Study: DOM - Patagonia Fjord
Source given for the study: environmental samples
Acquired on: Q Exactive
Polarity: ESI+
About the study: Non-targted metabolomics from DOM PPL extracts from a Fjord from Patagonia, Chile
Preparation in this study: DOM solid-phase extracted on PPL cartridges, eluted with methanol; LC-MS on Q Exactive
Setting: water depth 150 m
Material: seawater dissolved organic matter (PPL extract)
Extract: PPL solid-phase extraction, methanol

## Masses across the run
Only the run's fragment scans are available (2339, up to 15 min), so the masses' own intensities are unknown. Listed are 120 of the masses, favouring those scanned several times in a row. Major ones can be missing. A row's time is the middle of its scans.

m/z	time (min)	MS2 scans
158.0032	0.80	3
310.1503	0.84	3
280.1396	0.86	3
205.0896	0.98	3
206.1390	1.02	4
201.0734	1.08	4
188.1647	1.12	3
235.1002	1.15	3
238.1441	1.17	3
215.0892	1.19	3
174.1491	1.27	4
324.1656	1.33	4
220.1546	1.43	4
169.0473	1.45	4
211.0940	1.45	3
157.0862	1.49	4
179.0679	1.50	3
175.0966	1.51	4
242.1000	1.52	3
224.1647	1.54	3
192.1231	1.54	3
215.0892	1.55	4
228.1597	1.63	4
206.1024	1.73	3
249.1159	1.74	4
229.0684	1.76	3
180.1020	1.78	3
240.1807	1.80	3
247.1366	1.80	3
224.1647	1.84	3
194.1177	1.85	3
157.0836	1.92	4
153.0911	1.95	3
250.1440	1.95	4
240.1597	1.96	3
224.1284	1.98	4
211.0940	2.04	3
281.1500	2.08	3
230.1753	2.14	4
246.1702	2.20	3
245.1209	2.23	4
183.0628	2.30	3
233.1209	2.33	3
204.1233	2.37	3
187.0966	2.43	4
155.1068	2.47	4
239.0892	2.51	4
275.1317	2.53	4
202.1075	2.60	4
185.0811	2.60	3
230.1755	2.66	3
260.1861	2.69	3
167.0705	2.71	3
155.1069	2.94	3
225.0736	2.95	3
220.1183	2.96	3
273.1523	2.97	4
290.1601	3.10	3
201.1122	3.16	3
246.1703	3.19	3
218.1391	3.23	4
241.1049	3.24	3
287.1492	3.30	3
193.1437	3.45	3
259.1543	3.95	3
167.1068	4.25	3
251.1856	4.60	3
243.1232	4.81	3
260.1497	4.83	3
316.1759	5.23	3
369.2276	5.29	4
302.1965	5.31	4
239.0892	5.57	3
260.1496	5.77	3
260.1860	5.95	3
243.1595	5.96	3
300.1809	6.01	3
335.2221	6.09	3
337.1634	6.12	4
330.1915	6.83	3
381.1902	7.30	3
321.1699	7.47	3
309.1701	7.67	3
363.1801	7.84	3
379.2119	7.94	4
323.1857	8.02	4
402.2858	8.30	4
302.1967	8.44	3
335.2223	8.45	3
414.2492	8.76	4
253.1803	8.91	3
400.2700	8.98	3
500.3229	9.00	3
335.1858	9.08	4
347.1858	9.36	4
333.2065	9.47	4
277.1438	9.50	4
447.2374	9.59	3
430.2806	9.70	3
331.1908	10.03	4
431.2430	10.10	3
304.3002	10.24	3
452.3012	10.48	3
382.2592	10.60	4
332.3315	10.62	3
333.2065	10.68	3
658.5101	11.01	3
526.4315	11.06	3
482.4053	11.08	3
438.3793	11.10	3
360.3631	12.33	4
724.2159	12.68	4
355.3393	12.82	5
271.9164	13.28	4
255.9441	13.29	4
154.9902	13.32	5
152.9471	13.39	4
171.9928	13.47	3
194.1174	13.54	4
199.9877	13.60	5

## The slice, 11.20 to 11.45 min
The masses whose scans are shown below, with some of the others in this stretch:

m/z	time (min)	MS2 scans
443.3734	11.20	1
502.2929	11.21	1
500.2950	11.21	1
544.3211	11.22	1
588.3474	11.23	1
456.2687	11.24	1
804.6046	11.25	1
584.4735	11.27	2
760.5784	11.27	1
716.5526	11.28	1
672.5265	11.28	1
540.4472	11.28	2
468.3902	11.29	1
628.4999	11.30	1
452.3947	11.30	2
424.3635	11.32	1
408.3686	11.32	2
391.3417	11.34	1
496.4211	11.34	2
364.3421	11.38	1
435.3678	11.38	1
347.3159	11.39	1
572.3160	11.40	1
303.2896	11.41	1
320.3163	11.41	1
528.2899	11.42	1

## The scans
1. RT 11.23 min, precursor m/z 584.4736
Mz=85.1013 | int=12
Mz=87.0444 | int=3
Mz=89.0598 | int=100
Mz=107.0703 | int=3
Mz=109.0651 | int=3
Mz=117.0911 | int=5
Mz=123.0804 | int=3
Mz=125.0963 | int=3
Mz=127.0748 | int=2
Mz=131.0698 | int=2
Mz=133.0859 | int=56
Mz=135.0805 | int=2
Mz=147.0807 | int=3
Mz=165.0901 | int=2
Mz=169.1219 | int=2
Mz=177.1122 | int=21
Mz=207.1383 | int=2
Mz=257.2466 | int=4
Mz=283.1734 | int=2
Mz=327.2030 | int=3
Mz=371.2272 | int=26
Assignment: [M+NH4]+ of C30H62O9; a weak lead is CCCCCCCCCCCCCCOCCOCCOCCOCCOCCOCCOCCOCCO or something close to it. (p = 0.58). Class: Organooxygen compounds.
Peak formulas, by exact mass:
- m/z 85.1013 C6H13+
- m/z 89.0598 C4H9O2+
- m/z 117.0911 C6H13O2+
- m/z 177.1122 C8H17O4+
- m/z 371.2272 C16H35O9+

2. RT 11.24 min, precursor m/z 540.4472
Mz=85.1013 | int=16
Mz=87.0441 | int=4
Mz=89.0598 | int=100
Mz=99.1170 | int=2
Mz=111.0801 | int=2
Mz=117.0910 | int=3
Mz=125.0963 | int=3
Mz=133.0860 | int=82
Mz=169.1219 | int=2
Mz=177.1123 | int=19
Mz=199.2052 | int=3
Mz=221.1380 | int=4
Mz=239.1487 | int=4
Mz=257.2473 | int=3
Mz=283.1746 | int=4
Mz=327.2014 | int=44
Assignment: [M+NH4]+ of C28H58O8; a weak lead is CCCCCCCCCCCCCCOCCOCCOCCOCCOCCOCCOCCO or something close to it. (p = 0.59). Class: Organooxygen compounds.
Peak formulas, by exact mass:
- m/z 85.1013 C6H13+
- m/z 239.1487 C10H23O6+
- m/z 327.2014 C14H31O8+

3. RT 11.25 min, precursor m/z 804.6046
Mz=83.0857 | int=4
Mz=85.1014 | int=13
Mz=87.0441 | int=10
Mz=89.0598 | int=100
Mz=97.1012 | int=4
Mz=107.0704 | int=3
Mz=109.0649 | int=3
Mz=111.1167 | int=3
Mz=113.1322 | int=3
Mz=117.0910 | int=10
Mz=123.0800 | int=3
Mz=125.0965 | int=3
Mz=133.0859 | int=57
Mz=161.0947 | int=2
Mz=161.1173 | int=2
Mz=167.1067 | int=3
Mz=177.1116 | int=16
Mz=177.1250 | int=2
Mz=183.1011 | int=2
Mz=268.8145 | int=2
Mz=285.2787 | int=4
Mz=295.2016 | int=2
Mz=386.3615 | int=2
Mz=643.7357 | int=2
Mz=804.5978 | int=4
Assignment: C40H86NO14+; most likely C40H82O14 as [M+NH4]+. No structure assigned. (p = 0.92). Class: Organooxygen compounds.
Peak formulas, by exact mass:
- m/z 85.1014 C6H13+
- m/z 87.0441 C4H7O2+
- m/z 89.0598 C4H9O2+
- m/z 97.1012 C7H13+
- m/z 117.0910 C6H13O2+
- m/z 177.1116 C8H17O4+
- m/z 285.2787 C18H37O2+
- m/z 804.5978 C40H86NO14+ (precursor)
Candidates for C40H82O14 [M+NH4]+, with the chance of each:
- CCCCCCCCCCCCCCOCCOCCOCCOCCOCCOCCOCCOCCOCCOCCOCCOCCOCCO: 49%
- not listed: 51%

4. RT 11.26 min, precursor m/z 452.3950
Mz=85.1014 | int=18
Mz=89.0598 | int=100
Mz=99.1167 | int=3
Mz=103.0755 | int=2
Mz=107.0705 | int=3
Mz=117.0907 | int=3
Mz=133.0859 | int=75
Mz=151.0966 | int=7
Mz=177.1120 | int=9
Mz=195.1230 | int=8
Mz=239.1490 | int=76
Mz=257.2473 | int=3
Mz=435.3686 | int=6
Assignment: [M+NH4]+ of C24H50O6; probably CCCCCCCCCCCCCCOCCOCCOCCOCCOCCO or a near isomer. (p = 0.74). Class: Organooxygen compounds.
Peak formulas, by exact mass:
- m/z 85.1014 C6H13+
- m/z 151.0966 C6H15O4+
- m/z 195.1230 C8H19O5+
- m/z 239.1490 C10H23O6+
- m/z 435.3686 C24H51O6+ loss of NH3

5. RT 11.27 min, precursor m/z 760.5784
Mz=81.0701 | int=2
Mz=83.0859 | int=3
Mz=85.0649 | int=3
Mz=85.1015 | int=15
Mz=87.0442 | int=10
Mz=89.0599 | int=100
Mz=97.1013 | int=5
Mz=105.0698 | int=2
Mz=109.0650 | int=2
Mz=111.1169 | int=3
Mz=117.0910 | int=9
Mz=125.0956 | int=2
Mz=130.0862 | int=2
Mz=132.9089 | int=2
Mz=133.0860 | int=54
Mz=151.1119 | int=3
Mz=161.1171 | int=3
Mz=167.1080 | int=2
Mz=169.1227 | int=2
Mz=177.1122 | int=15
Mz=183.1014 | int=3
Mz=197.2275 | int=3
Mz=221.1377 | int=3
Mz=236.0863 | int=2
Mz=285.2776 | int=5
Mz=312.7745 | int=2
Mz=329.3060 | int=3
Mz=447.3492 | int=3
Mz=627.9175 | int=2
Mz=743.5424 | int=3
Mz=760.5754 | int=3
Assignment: C38H82NO13+; most likely C38H78O13 as [M+NH4]+. No structure assigned. (p = 0.95). Class: Organooxygen compounds.
Peak formulas, by exact mass:
- m/z 85.1015 C6H13+
- m/z 87.0442 C4H7O2+
- m/z 89.0599 C4H9O2+
- m/z 97.1013 C7H13+
- m/z 117.0910 C6H13O2+
- m/z 177.1122 C8H17O4+
- m/z 760.5754 C38H82NO13+ (precursor)

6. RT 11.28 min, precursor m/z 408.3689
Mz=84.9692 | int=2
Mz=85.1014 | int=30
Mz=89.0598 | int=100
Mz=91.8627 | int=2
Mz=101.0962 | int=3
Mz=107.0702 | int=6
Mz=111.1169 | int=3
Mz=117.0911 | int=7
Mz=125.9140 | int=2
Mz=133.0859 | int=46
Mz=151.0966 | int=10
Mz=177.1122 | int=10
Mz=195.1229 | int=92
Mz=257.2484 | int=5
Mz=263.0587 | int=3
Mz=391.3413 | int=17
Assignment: [M+NH4]+ of C22H46O5; a weak lead is 2-[2-[2-(2-tetradecoxyethoxy)ethoxy]ethoxy]ethanol, CCCCCCCCCCCCCCOCCOCCOCCOCCO or something close to it. (p = 0.67). Class: Organooxygen compounds.
Peak formulas, by exact mass:
- m/z 85.1014 C6H13+
- m/z 107.0702 C4H11O3+
- m/z 117.0911 C6H13O2+
- m/z 151.0966 C6H15O4+
- m/z 195.1229 C8H19O5+
- m/z 391.3413 C22H47O5+ loss of NH3

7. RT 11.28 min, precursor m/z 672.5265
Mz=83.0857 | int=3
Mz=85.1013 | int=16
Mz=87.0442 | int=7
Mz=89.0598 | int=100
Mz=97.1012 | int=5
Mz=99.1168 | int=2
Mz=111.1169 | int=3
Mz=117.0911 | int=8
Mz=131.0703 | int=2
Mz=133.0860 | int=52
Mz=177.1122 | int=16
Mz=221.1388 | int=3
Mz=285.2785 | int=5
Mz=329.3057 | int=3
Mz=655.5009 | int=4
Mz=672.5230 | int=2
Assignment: C34H74NO11+; most likely C34H70O11 as [M+NH4]+. No structure assigned. (p = 0.98). Class: Organooxygen compounds.
Peak formulas, by exact mass:
- m/z 85.1013 C6H13+
- m/z 87.0442 C4H7O2+
- m/z 89.0598 C4H9O2+
- m/z 97.1012 C7H13+
- m/z 117.0911 C6H13O2+
- m/z 177.1122 C8H17O4+
- m/z 285.2785 C18H37O2+
- m/z 672.5230 C34H74NO11+ (precursor)
Candidates for C34H70O11 [M+NH4]+, with the chance of each:
- CCCCCCCCCCCCCCOCCOCCOCCOCCOCCOCCOCCOCCOCCOCCO: 50%
- not listed: 50%

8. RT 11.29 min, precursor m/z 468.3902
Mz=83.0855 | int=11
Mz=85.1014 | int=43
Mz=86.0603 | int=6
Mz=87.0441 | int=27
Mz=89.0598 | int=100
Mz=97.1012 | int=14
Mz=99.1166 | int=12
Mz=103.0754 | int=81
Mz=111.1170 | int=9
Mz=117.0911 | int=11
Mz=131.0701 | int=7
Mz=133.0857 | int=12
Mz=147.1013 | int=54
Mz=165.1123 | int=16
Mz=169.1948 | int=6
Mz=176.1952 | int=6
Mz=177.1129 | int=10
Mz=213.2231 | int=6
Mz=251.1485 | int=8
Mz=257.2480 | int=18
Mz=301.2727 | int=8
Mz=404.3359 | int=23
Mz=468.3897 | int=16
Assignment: Ion formula C24H54NO7+; adduct and structure open. (p = 0.91).
Peak formulas, by exact mass:
- m/z 83.0855 C6H11+
- m/z 85.1014 C6H13+
- m/z 87.0441 C4H7O2+
- m/z 97.1012 C7H13+
- m/z 99.1166 C7H15+
- m/z 103.0754 C5H11O2+
- m/z 111.1170 C8H15+
- m/z 117.0911 C6H13O2+
- m/z 131.0701 C6H11O3+
- m/z 147.1013 C7H15O3+
- m/z 165.1123 C7H17O4+
- m/z 169.1948 C12H25+
- m/z 251.1485 C11H23O6+
- m/z 257.2480 C16H33O2+
- m/z 404.3359 C22H46NO5+
- m/z 468.3897 C24H54NO7+ (precursor)

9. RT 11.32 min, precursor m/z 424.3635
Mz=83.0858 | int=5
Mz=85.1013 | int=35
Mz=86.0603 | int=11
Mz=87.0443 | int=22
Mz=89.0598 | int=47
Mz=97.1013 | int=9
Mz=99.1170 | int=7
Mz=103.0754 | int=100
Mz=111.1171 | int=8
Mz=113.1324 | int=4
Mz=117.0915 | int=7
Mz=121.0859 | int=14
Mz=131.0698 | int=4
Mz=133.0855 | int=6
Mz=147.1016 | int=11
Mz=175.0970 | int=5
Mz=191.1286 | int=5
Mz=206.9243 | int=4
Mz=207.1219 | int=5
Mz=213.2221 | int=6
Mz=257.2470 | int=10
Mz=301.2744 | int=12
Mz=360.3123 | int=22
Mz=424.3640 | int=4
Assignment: C22H50NO6+; most likely C22H46O6 as [M+NH4]+. No structure assigned. (p = 0.98). Class: Organooxygen compounds.
Peak formulas, by exact mass:
- m/z 83.0858 C6H11+
- m/z 85.1013 C6H13+
- m/z 87.0443 C4H7O2+
- m/z 97.1013 C7H13+
- m/z 99.1170 C7H15+
- m/z 103.0754 C5H11O2+
- m/z 111.1171 C8H15+
- m/z 113.1324 C8H17+
- m/z 117.0915 C6H13O2+
- m/z 147.1016 C7H15O3+
- m/z 175.0970 C8H15O4+
- m/z 191.1286 C9H19O4+
- m/z 207.1219 C9H19O5+
- m/z 213.2221 C14H29O+
- m/z 424.3640 C22H50NO6+ (precursor)

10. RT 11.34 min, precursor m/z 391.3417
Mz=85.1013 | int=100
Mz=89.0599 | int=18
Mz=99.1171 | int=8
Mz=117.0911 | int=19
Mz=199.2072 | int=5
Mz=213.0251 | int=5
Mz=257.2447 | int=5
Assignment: Appears at about the same time as scan 6, and together they fit one molecule, C22H46O5, as [M+NH4]+ there and [M+H]+ here. The ion is then C22H47O5+.
Peak formulas, by exact mass:
- m/z 85.1013 C6H13+
- m/z 99.1171 C7H15+
- m/z 117.0911 C6H13O2+

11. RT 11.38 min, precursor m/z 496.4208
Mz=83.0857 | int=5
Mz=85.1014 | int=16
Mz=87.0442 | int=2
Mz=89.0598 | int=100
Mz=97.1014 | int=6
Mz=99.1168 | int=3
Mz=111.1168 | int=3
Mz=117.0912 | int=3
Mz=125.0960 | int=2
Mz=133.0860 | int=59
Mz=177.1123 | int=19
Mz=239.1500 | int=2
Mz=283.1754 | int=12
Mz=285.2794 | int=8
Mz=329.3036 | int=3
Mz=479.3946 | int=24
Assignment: [M+NH4]+ of C26H54O7; a weak lead is 3,6,9,12,15,18-Hexaoxadotriacontan-1-ol, CCCCCCCCCCCCCCOCCOCCOCCOCCOCCOCCO or something close to it. (p = 0.59). Class: Organooxygen compounds.
Peak formulas, by exact mass:
- m/z 83.0857 C6H11+
- m/z 85.1014 C6H13+
- m/z 97.1014 C7H13+
- m/z 283.1754 C12H27O7+
- m/z 479.3946 C26H55O7+ loss of NH3

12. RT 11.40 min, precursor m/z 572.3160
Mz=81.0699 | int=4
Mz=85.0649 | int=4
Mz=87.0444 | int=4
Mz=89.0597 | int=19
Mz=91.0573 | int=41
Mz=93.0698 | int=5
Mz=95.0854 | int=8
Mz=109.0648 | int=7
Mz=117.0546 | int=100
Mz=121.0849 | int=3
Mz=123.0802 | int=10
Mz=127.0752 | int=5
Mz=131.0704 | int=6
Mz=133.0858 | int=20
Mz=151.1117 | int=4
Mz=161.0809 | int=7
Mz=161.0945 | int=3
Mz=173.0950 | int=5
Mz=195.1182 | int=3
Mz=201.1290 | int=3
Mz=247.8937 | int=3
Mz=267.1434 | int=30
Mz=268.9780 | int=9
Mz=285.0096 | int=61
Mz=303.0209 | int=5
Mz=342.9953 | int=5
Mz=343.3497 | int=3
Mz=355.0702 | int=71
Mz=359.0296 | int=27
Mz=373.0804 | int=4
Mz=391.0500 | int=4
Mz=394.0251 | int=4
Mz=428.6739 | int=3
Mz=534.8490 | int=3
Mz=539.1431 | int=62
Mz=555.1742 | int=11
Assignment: Fragments with one fitting formula: 161.0809 C7H13O4+, 131.0704 C6H11O3+, 117.0546 C5H9O3+, 109.0648 C7H9O+, 95.0854 C7H11+, 89.0597 C4H9O2+. No confident formula. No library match.

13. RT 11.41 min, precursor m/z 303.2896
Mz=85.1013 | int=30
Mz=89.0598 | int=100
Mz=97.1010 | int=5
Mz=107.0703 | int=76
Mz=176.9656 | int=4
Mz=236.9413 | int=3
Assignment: [M+H]+ of C18H38O3; a weak lead is 2-(2-tetradecoxyethoxy)ethanol, CCCCCCCCCCCCCCOCCOCCO or something close to it. (p = 0.52).
Peak formulas, by exact mass:
- m/z 85.1013 C6H13+
- m/z 97.1010 C7H13+
- m/z 107.0703 C4H11O3+

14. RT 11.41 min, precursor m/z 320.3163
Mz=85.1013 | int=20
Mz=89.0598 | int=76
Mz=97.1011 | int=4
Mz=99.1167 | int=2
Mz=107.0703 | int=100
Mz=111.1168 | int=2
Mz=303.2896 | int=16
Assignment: Elutes with scan 13, and together they fit one molecule, C18H38O3, as [M+H]+ there and [M+NH4]+ here. So this ion is probably C18H42NO3+.
Peak formulas, by exact mass:
- m/z 85.1013 C6H13+
- m/z 97.1011 C7H13+
- m/z 107.0703 C4H11O3+
- m/z 303.2896 C18H39O3+ loss of NH3
Candidates for C18H38O3 [M+NH4]+, with the chance of each:
- 2-(2-tetradecoxyethoxy)ethanol, CCCCCCCCCCCCCCOCCOCCO: 25%
- CC(C)CCCCCCCCCCCOCCOCCO (in silico): 4%
- not listed: 71%

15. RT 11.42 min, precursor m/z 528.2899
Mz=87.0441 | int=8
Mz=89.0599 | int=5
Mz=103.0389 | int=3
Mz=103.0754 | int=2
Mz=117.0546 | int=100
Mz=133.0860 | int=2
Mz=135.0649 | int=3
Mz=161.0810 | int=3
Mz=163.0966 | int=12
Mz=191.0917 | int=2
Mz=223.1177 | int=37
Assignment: Fragments with one fitting formula: 163.0966 C7H15O4+, 117.0546 C5H9O3+, 87.0441 C4H7O2+. No confident formula. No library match.

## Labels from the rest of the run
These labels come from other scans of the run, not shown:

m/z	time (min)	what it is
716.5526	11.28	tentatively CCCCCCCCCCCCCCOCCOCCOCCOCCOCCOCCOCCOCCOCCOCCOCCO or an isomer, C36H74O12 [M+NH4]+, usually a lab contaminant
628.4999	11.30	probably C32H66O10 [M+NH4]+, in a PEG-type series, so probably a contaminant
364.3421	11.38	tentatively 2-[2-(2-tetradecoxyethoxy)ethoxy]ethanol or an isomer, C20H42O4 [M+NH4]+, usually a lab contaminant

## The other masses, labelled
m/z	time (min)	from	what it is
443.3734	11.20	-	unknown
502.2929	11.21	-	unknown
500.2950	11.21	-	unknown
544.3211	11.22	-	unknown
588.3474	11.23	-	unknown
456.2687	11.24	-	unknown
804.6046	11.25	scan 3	probably C40H82O14 [M+NH4]+, in a PEG-type series, so probably a contaminant
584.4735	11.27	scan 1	tentatively CCCCCCCCCCCCCCOCCOCCOCCOCCOCCOCCOCCOCCO or an isomer, C30H62O9 [M+NH4]+, usually a lab contaminant
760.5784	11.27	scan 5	probably C38H78O13 [M+NH4]+, in a PEG-type series, so probably a contaminant
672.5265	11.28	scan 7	probably C34H70O11 [M+NH4]+, in a PEG-type series, so probably a contaminant
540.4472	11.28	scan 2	tentatively CCCCCCCCCCCCCCOCCOCCOCCOCCOCCOCCOCCO or an isomer, C28H58O8 [M+NH4]+, usually a lab contaminant
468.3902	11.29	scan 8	C24H54NO7+, in a PEG-type series, so probably a contaminant
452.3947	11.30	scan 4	likely CCCCCCCCCCCCCCOCCOCCOCCOCCOCCO or an isomer, C24H50O6 [M+NH4]+, usually a lab contaminant
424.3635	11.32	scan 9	probably C22H46O6 [M+NH4]+, in a PEG-type series, so probably a contaminant
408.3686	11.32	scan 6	tentatively 2-[2-[2-(2-tetradecoxyethoxy)ethoxy]ethoxy]ethanol or an isomer, C22H46O5 [M+NH4]+, usually a lab contaminant
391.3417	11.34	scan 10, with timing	probably [M+H]+ of the molecule that gives 408.3686 (C22H46O5), usually a lab contaminant
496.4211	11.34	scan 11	tentatively 3,6,9,12,15,18-Hexaoxadotriacontan-1-ol or an isomer, C26H54O7 [M+NH4]+, usually a lab contaminant
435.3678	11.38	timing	probably [M+H]+ of the molecule that gives 452.3947 (likely CCCCCCCCCCCCCCOCCOCCOCCOCCOCCO or an isomer), usually a lab contaminant
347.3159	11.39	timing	probably [M+H]+ of the molecule that gives 364.3421 (tentatively 2-[2-(2-tetradecoxyethoxy)ethoxy]ethanol or an isomer), usually a lab contaminant
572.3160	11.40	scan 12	unknown
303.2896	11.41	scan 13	tentatively 2-(2-tetradecoxyethoxy)ethanol or an isomer, C18H38O3 [M+H]+, usually a lab contaminant
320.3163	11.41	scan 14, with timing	probably [M+NH4]+ of the molecule that gives 303.2896 (tentatively 2-(2-tetradecoxyethoxy)ethanol or an isomer), usually a lab contaminant
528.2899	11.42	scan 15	unknown

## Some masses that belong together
- At 11.30 min, 2 masses probably come from one molecule, likely CCCCCCCCCCCCCCOCCOCCOCCOCCOCCO or an isomer (C24H50O6), usually a lab contaminant: 452.3947 [M+NH4]+ and 435.3678 [M+H]+.
- At 11.32 min, 2 masses probably come from one molecule, tentatively 2-[2-[2-(2-tetradecoxyethoxy)ethoxy]ethoxy]ethanol or an isomer (C22H46O5), usually a lab contaminant: 408.3686 [M+NH4]+ and 391.3417 [M+H]+.
- At 11.38 min, 2 masses probably come from one molecule, tentatively 2-[2-(2-tetradecoxyethoxy)ethoxy]ethanol or an isomer (C20H42O4), usually a lab contaminant: 364.3421 [M+NH4]+ and 347.3159 [M+H]+.
- At 11.41 min, 2 masses probably come from one molecule, tentatively 2-(2-tetradecoxyethoxy)ethanol or an isomer (C18H38O3), usually a lab contaminant: 303.2896 [M+H]+ and 320.3163 [M+NH4]+.